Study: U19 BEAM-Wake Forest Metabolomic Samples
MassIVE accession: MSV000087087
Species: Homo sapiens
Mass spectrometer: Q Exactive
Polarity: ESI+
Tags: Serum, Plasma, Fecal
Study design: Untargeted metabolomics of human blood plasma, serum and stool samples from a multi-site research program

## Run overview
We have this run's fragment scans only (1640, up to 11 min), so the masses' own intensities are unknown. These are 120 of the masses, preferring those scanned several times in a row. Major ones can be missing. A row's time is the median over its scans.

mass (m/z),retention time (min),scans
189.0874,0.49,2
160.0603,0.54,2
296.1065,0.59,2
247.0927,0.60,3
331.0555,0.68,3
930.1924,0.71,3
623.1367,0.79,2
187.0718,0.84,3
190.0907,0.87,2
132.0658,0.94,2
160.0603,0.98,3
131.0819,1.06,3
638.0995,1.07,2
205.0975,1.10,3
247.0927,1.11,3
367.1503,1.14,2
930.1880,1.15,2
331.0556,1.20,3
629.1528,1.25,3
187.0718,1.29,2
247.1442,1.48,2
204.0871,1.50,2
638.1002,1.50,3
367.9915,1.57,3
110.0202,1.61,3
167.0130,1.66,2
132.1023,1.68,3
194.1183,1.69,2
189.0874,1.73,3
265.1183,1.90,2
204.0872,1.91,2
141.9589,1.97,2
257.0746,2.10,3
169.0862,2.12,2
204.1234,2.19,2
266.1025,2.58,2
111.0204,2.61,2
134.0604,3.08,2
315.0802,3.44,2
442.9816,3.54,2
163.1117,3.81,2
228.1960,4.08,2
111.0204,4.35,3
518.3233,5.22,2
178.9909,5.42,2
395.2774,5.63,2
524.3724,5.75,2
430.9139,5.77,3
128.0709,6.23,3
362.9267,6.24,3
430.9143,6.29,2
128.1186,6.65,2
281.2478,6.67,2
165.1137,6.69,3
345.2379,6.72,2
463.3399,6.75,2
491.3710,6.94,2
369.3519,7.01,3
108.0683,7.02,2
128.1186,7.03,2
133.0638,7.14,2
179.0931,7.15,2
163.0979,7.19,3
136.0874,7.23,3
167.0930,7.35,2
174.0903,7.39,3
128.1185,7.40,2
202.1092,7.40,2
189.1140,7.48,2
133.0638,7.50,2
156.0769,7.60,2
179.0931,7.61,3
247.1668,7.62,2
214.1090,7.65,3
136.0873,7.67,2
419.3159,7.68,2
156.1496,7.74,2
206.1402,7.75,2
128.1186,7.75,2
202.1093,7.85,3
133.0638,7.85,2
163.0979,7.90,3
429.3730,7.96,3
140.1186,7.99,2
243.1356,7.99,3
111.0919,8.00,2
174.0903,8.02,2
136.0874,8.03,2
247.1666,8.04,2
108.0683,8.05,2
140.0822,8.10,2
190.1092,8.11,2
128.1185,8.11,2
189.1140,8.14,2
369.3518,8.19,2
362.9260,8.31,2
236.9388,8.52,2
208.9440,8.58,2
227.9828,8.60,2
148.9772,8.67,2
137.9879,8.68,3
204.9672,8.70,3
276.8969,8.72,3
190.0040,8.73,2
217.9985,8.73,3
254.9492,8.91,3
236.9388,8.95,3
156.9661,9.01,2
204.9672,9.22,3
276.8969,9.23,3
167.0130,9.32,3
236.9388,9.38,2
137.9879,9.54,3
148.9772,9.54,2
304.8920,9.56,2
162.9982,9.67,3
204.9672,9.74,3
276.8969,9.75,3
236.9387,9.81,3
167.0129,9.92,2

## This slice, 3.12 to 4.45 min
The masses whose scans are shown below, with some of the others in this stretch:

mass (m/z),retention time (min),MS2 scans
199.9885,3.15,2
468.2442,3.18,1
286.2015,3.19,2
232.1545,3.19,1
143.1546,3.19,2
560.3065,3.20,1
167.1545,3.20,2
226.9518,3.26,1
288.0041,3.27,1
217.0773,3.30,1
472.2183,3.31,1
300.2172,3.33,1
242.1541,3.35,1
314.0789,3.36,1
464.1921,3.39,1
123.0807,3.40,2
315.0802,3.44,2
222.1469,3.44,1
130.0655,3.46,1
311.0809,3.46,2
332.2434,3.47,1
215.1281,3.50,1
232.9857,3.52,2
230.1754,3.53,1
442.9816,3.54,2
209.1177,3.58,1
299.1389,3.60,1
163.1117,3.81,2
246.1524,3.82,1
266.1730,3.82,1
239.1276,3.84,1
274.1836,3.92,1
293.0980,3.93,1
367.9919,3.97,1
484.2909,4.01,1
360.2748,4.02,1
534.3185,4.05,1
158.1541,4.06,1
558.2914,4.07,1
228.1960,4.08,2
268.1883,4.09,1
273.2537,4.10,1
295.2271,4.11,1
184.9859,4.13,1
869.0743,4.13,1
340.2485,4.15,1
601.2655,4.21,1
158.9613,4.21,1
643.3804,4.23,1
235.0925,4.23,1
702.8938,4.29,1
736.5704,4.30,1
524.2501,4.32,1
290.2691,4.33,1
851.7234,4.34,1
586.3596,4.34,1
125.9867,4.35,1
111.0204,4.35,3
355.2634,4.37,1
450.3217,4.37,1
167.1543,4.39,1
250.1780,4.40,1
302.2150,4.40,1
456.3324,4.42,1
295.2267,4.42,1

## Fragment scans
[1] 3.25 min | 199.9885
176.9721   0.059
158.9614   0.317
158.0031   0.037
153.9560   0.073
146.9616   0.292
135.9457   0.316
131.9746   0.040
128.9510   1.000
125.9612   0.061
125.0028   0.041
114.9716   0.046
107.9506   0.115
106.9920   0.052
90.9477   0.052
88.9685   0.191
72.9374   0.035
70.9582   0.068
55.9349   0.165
Reads as inorganic or metal-containing ion. (p = 0.80)

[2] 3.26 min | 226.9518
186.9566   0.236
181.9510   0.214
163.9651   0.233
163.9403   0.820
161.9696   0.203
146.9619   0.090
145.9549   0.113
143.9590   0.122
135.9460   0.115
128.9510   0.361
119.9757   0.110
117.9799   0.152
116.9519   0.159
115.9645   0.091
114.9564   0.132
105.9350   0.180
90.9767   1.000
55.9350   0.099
Reads as salt cluster ion. (p = 0.80)

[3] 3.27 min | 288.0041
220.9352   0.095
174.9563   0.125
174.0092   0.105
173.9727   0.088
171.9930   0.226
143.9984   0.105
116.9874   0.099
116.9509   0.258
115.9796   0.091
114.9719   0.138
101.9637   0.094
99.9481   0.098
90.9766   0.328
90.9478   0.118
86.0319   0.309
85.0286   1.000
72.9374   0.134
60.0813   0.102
By mass alone: 85.0286 C4H5O2+, 60.0813 C3H10N+.

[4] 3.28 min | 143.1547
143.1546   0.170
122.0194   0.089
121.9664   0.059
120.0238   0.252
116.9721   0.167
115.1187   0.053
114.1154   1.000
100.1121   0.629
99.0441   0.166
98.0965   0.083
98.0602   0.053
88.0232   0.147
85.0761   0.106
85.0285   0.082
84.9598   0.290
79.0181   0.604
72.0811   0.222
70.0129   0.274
Likely formula C8H18N2 ([M+H]+, ion C8H19N2+). (p = 0.84).
Annotated peaks:
  72.0811 C4H10N+ loss of C4H9N
  85.0761 C4H9N2+ loss of C4H10
  98.0965 C6H12N+ loss of C2H7N
  100.1121 C6H14N+ loss of C2H5N
  143.1546 precursor

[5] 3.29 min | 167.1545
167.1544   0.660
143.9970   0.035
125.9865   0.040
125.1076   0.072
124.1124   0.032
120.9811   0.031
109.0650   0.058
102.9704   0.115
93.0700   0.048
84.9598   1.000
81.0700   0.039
Best ion formula, uncertain: C10H19N2+. The call may need more than this one scan. Much of the strong signal is not assigned to this ion.

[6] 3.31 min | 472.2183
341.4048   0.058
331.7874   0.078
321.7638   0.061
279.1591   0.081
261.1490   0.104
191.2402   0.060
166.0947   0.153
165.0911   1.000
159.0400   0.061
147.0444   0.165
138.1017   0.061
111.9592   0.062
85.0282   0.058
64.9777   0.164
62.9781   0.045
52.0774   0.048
[M+NH4]+ of C22H30O10; probably alpha-CEHC glucuronide, Cc1c(C)c2c(c(C)c1OC1OC(C(=O)O)C(O)C(O)C1O)CCC(C)(CCC(=O)O)O2 or a near isomer. (p = 0.79). Likely class: Organooxygen compounds. A better scan would help confirm this.
Candidates for C22H30O10 [M+NH4]+, with the chance of each:
  0.33 alpha-CEHC glucuronide, Cc1c(C)c2c(c(C)c1OC1OC(C(=O)O)C(O)C(O)C1O)CCC(C)(CCC(=O)O)O2
  0.67 other
Annotated peaks:
  85.0282 C4H5O2+
  147.0444 C9H7O2+
  165.0911 C10H13O2+
  261.1490 C16H21O3+
  279.1591 C16H23O4+

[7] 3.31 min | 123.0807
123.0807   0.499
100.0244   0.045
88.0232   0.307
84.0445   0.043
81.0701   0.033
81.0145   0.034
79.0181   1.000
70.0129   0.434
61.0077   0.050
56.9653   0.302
Likely formula C8H10O ([M+H]+, ion C8H11O+).

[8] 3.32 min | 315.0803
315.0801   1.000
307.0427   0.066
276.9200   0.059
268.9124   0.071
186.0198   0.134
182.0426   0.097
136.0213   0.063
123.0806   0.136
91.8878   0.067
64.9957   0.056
Best ion formula, uncertain: C16H15N2O3S+. A better scan would help confirm this.

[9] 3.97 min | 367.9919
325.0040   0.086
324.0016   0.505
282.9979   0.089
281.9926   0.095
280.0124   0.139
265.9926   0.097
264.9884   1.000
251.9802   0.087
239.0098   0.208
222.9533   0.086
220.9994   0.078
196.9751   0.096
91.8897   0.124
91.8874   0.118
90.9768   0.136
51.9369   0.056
Reads as iron adduct ion (FeC9H14NO11+). (p = 0.81)

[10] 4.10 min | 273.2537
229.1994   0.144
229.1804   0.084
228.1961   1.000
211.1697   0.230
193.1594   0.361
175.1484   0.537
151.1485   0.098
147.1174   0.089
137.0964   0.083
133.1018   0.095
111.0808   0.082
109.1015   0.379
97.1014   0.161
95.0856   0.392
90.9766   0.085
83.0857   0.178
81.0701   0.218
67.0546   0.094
Precursor loses C2H7N to 228.1961. By mass alone: 151.1485 C11H19+, 109.1015 C8H13+, 97.1014 C7H13+, 95.0856 C7H11+, 83.0857 C6H11+, 81.0701 C6H9+, 67.0546 C5H7+. Formula candidates: C15H33N2O2+ 0.15.

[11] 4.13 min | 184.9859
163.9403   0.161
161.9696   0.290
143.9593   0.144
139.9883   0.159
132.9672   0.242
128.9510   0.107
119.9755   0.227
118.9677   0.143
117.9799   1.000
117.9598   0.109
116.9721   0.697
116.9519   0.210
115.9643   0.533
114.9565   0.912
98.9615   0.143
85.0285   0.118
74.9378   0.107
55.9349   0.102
Reads as inorganic or metal-containing ion. (p = 0.80)

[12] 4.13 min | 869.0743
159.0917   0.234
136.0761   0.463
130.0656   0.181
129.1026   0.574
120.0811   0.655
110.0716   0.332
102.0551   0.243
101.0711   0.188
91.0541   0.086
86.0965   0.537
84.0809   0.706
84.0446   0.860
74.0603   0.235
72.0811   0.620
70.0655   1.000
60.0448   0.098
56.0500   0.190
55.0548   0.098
By mass alone: 159.0917 C10H11N2+, 136.0761 C8H10NO+, 130.0656 C9H8N+, 129.1026 C6H13N2O+, 120.0811 C8H10N+, 110.0716 C5H8N3+, 102.0551 C4H8NO2+, 101.0711 C4H9N2O+, 91.0541 C7H7+, 86.0965 C5H12N+, 84.0809 C5H10N+, 84.0446 C4H6NO+, 74.0603 C3H8NO+, 72.0811 C4H10N+, 70.0655 C4H8N+, 60.0448 C2H6NO+, 56.0500 C3H6N+, 55.0548 C4H7+.

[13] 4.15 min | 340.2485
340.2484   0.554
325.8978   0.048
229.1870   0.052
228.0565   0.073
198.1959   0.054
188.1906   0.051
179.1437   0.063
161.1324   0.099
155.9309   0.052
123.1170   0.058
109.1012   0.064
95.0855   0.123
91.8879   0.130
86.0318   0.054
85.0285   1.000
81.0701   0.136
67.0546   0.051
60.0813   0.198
Probably CAR 12:2, C19H33NO4, as [M+H]+. (p = 0.77).
Annotated peaks:
  60.0813 C3H10N+
  67.0546 C5H7+
  81.0701 C6H9+
  85.0285 C4H5O2+
  95.0855 C7H11+
  109.1012 C8H13+
  123.1170 C9H15+
  161.1324 C12H17+
  179.1437 C12H19O+
  340.2484 precursor

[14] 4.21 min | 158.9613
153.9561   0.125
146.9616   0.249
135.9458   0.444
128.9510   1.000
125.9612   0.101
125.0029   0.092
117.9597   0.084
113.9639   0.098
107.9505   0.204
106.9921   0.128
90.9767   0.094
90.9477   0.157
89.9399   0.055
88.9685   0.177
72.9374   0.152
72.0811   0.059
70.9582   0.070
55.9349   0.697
Reads as salt cluster ion. (p = 0.80)

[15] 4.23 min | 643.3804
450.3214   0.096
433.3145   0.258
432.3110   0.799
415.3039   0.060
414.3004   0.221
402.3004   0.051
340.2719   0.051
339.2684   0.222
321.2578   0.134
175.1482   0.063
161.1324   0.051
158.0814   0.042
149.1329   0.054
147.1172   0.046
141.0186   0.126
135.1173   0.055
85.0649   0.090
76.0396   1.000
[M+NH4]+ of C32H51NO11; a weak lead is Glycochenodeoxycholic acid 3-glucuronide, CC(CCC(=O)NCC(=O)O)C1CCC2C3C(O)CC4CC(OC5OC(C(=O)O)C(O)C(O)C5O)CCC4(C)C3CCC12C or something close to it. (p = 0.53). Likely class: Steroids and steroid derivatives.
Candidates for C32H51NO11 [M+NH4]+, with the chance of each:
  0.33 Glycochenodeoxycholic acid 3-glucuronide, CC(CCC(=O)NCC(=O)O)C1CCC2C3C(O)CC4CC(OC5OC(C(=O)O)C(O)C(O)C5O)CCC4(C)C3CCC12C
  0.67 other
Annotated peaks:
  76.0396 C2H6NO2+
  85.0649 C5H9O+
  135.1173 C10H15+
  141.0186 C6H5O4+
  147.1172 C11H15+
  149.1329 C11H17+
  158.0814 C7H12NO3+
  161.1324 C12H17+
  175.1482 C13H19+
  321.2578 C24H33+
  339.2684 C24H35O+
  402.3004 C25H40NO3+
  414.3004 C26H40NO3+
  432.3110 C26H42NO4+
  450.3214 C26H44NO5+

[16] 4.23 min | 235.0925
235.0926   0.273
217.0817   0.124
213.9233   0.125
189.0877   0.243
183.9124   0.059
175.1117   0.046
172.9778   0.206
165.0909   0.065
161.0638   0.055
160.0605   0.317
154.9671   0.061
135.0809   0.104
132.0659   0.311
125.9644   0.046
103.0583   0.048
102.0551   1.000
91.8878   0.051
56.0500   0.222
Tentatively Ethylenediaminetriacetic acid, O=C(O)CNCCN(CC(=O)O)CC(=O)O (C8H14N2O6, [M+H]+). (p = 0.67). Likely class: Carboxylic acids and derivatives.
Candidates for C8H14N2O6 [M+H]+, with the chance of each:
  0.67 Ethylenediaminetriacetic acid, O=C(O)CNCCN(CC(=O)O)CC(=O)O
  0.33 other
Annotated peaks:
  56.0500 C3H6N+
  102.0551 C4H8NO2+
  132.0659 C5H10NO3+
  160.0605 C6H10NO4+ loss of C2H5NO2
  189.0877 C7H13N2O4+ loss of CH2O2
  217.0817 C8H13N2O5+ loss of H2O
  235.0926 precursor

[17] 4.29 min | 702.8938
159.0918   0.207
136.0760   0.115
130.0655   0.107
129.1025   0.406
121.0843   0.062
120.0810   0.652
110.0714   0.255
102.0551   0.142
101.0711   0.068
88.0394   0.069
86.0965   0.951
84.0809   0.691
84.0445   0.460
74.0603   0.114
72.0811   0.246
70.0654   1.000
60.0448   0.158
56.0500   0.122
By mass alone: 159.0918 C10H11N2+, 136.0760 C8H10NO+, 130.0655 C9H8N+, 129.1025 C6H13N2O+, 120.0810 C8H10N+, 110.0714 C5H8N3+, 102.0551 C4H8NO2+, 101.0711 C4H9N2O+, 88.0394 C3H6NO2+, 86.0965 C5H12N+, 84.0809 C5H10N+, 84.0445 C4H6NO+, 74.0603 C3H8NO+, 72.0811 C4H10N+, 70.0654 C4H8N+, 60.0448 C2H6NO+, 56.0500 C3H6N+.

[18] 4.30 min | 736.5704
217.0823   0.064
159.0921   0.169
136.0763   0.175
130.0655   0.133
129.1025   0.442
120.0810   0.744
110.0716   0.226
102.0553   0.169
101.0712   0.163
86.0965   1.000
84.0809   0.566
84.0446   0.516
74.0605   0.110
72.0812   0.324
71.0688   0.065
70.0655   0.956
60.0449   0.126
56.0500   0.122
By mass alone: 159.0921 C10H11N2+, 136.0763 C8H10NO+, 130.0655 C9H8N+, 129.1025 C6H13N2O+, 120.0810 C8H10N+, 110.0716 C5H8N3+, 102.0553 C4H8NO2+, 101.0712 C4H9N2O+, 86.0965 C5H12N+, 84.0809 C5H10N+, 84.0446 C4H6NO+, 74.0605 C3H8NO+, 72.0812 C4H10N+, 70.0655 C4H8N+, 60.0449 C2H6NO+, 56.0500 C3H6N+.

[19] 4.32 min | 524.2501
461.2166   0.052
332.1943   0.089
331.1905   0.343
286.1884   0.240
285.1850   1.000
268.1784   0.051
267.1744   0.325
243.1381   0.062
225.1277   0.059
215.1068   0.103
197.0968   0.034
Likely formula C26H34O10 ([M+NH4]+, ion C26H38NO10+). (p = 0.88). Likely class: Prenol lipids.
Annotated peaks:
  215.1068 C14H15O2+
  225.1277 C16H17O+
  243.1381 C16H19O2+
  267.1744 C19H23O+
  285.1850 C19H25O2+
  331.1905 C20H27O4+
  461.2166 C25H33O8+ loss of CH5NO2

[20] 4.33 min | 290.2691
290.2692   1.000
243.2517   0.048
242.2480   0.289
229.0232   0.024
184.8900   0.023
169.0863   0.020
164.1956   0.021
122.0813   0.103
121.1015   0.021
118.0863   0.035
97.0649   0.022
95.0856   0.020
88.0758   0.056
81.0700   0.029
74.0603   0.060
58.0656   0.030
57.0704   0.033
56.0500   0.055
Likely formula C16H35NO3 ([M+H]+, ion C16H36NO3+). (p = 0.86). Likely class: Organonitrogen compounds.
Candidates for C16H35NO3 [M+H]+, with the chance of each:
  0.49 N,N-bis(2-hydroxyethyl)dodecan-1-amine oxide, CCCCCCCCCCCC[N+]([O-])(CCO)CCO
  0.51 other
Annotated peaks:
  56.0500 C3H6N+
  57.0704 C4H9+
  58.0656 C3H8N+
  74.0603 C3H8NO+
  81.0700 C6H9+
  88.0758 C4H10NO+
  95.0856 C7H11+
  97.0649 C6H9O+
  118.0863 C5H12NO2+
  121.1015 C9H13+
  122.0813 C4H12NO3+
  242.2480 C15H32NO+ loss of CH4O2
  290.2692 precursor

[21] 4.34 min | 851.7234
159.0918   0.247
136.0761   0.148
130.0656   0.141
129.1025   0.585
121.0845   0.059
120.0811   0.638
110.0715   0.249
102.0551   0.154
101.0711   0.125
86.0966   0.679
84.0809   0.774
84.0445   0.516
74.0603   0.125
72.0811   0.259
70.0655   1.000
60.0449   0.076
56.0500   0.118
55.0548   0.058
By mass alone: 159.0918 C10H11N2+, 136.0761 C8H10NO+, 130.0656 C9H8N+, 129.1025 C6H13N2O+, 120.0811 C8H10N+, 110.0715 C5H8N3+, 102.0551 C4H8NO2+, 101.0711 C4H9N2O+, 86.0966 C5H12N+, 84.0809 C5H10N+, 84.0445 C4H6NO+, 74.0603 C3H8NO+, 72.0811 C4H10N+, 70.0655 C4H8N+, 60.0449 C2H6NO+, 56.0500 C3H6N+, 55.0548 C4H7+.

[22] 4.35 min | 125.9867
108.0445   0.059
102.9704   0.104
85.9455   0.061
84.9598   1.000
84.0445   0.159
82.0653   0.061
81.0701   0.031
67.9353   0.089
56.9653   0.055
Reads as calcium adduct ion (CaC3H4NO2+). (p = 0.65)

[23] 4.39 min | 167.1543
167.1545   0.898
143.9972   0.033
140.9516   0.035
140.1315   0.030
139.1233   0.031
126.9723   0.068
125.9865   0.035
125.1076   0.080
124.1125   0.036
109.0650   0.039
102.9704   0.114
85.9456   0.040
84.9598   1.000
Best ion formula, uncertain: C10H19N2+. The call may need more than this one scan. Much of the strong signal is not assigned to this ion.

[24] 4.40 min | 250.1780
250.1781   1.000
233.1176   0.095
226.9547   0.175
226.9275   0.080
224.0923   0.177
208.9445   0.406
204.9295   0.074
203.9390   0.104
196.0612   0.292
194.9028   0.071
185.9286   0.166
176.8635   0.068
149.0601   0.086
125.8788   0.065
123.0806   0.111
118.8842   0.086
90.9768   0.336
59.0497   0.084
The ion is C13H25NNaO2+. This ion alone may not settle the call. Much of the strong signal is not assigned to this ion.

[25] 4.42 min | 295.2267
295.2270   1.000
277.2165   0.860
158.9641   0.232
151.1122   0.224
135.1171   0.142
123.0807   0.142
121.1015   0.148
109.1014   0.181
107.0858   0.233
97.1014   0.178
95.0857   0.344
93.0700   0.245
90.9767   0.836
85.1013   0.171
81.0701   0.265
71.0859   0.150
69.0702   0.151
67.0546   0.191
Likely formula C18H30O3 ([M+H]+, ion C18H31O3+). (p = 0.83).
Annotated peaks:
  67.0546 C5H7+
  69.0702 C5H9+
  71.0859 C5H11+
  81.0701 C6H9+
  85.1013 C6H13+
  93.0700 C7H9+
  95.0857 C7H11+
  97.1014 C7H13+
  107.0858 C8H11+
  109.1014 C8H13+
  121.1015 C9H13+
  123.0807 C8H11O+
  135.1171 C10H15+
  151.1122 C10H15O+
  277.2165 C18H29O2+ loss of H2O
  295.2270 precursor

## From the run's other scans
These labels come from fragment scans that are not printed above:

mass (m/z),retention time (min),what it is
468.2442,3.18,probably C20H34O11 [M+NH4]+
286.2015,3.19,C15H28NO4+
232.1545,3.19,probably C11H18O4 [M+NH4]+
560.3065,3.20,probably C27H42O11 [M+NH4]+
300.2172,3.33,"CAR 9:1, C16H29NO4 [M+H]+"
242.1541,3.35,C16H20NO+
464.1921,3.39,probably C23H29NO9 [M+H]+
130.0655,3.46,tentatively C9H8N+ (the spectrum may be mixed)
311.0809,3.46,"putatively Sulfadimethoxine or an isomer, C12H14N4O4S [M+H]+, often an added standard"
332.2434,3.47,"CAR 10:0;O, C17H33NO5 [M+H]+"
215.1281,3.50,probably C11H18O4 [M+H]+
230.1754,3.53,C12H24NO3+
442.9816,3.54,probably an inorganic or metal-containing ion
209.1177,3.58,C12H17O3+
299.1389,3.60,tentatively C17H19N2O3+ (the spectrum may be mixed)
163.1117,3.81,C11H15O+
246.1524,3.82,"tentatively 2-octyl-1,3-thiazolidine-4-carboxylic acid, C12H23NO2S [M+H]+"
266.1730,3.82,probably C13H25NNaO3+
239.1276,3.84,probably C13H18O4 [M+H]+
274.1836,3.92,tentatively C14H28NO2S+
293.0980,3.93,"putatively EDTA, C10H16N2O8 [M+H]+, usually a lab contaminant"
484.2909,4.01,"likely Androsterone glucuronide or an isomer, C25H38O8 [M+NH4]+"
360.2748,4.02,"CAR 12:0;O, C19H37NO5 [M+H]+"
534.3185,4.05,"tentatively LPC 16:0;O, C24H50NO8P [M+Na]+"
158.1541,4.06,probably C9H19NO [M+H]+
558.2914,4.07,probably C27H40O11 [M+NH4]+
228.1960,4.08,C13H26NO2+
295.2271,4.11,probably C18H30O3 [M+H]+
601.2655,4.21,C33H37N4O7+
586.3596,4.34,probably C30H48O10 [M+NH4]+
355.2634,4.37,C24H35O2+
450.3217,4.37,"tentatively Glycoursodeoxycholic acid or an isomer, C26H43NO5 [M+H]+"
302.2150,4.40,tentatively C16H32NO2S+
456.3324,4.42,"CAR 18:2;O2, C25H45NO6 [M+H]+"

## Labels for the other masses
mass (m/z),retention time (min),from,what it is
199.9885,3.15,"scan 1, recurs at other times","probably an inorganic or metal-containing ion (perhaps background, or a peak's tail)"
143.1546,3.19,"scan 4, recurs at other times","probably C8H18N2 [M+H]+ (perhaps background, or a peak's tail)"
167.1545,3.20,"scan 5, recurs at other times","tentatively C10H19N2+ (the spectrum may be mixed) (perhaps background, or a peak's tail)"
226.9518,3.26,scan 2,probably a salt cluster ion
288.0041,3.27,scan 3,unlabelled
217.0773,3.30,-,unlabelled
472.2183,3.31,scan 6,"likely alpha-CEHC glucuronide or an isomer, C22H30O10 [M+NH4]+"
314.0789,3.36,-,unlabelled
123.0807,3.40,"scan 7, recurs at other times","probably C8H10O [M+H]+ (perhaps background, or a peak's tail)"
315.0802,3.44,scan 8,tentatively C16H15N2O3S+
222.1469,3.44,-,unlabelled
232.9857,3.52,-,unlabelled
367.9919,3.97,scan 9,probably an iron adduct ion
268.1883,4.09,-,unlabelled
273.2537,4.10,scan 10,unlabelled
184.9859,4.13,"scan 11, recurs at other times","probably an inorganic or metal-containing ion (perhaps background, or a peak's tail)"
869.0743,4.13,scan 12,unlabelled
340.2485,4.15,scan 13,"likely CAR 12:2, C19H33NO4 [M+H]+"
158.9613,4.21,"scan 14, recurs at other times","probably a salt cluster ion (perhaps background, or a peak's tail)"
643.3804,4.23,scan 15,"tentatively Glycochenodeoxycholic acid 3-glucuronide or an isomer, C32H51NO11 [M+NH4]+"
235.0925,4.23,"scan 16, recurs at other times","tentatively Ethylenediaminetriacetic acid, C8H14N2O6 [M+H]+ (perhaps background, or a peak's tail)"
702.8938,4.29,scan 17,unlabelled
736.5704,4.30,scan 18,unlabelled
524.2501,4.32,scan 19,probably C26H34O10 [M+NH4]+
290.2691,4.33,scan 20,probably C16H35NO3 [M+H]+
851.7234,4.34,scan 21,unlabelled
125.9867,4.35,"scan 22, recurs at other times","probably a calcium adduct ion (perhaps background, or a peak's tail)"
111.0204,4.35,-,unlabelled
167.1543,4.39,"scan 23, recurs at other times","tentatively C10H19N2+ (the spectrum may be mixed) (perhaps background, or a peak's tail)"
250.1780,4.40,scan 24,probably C13H25NNaO2+ (the spectrum may be mixed)
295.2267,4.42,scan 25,probably C18H30O3 [M+H]+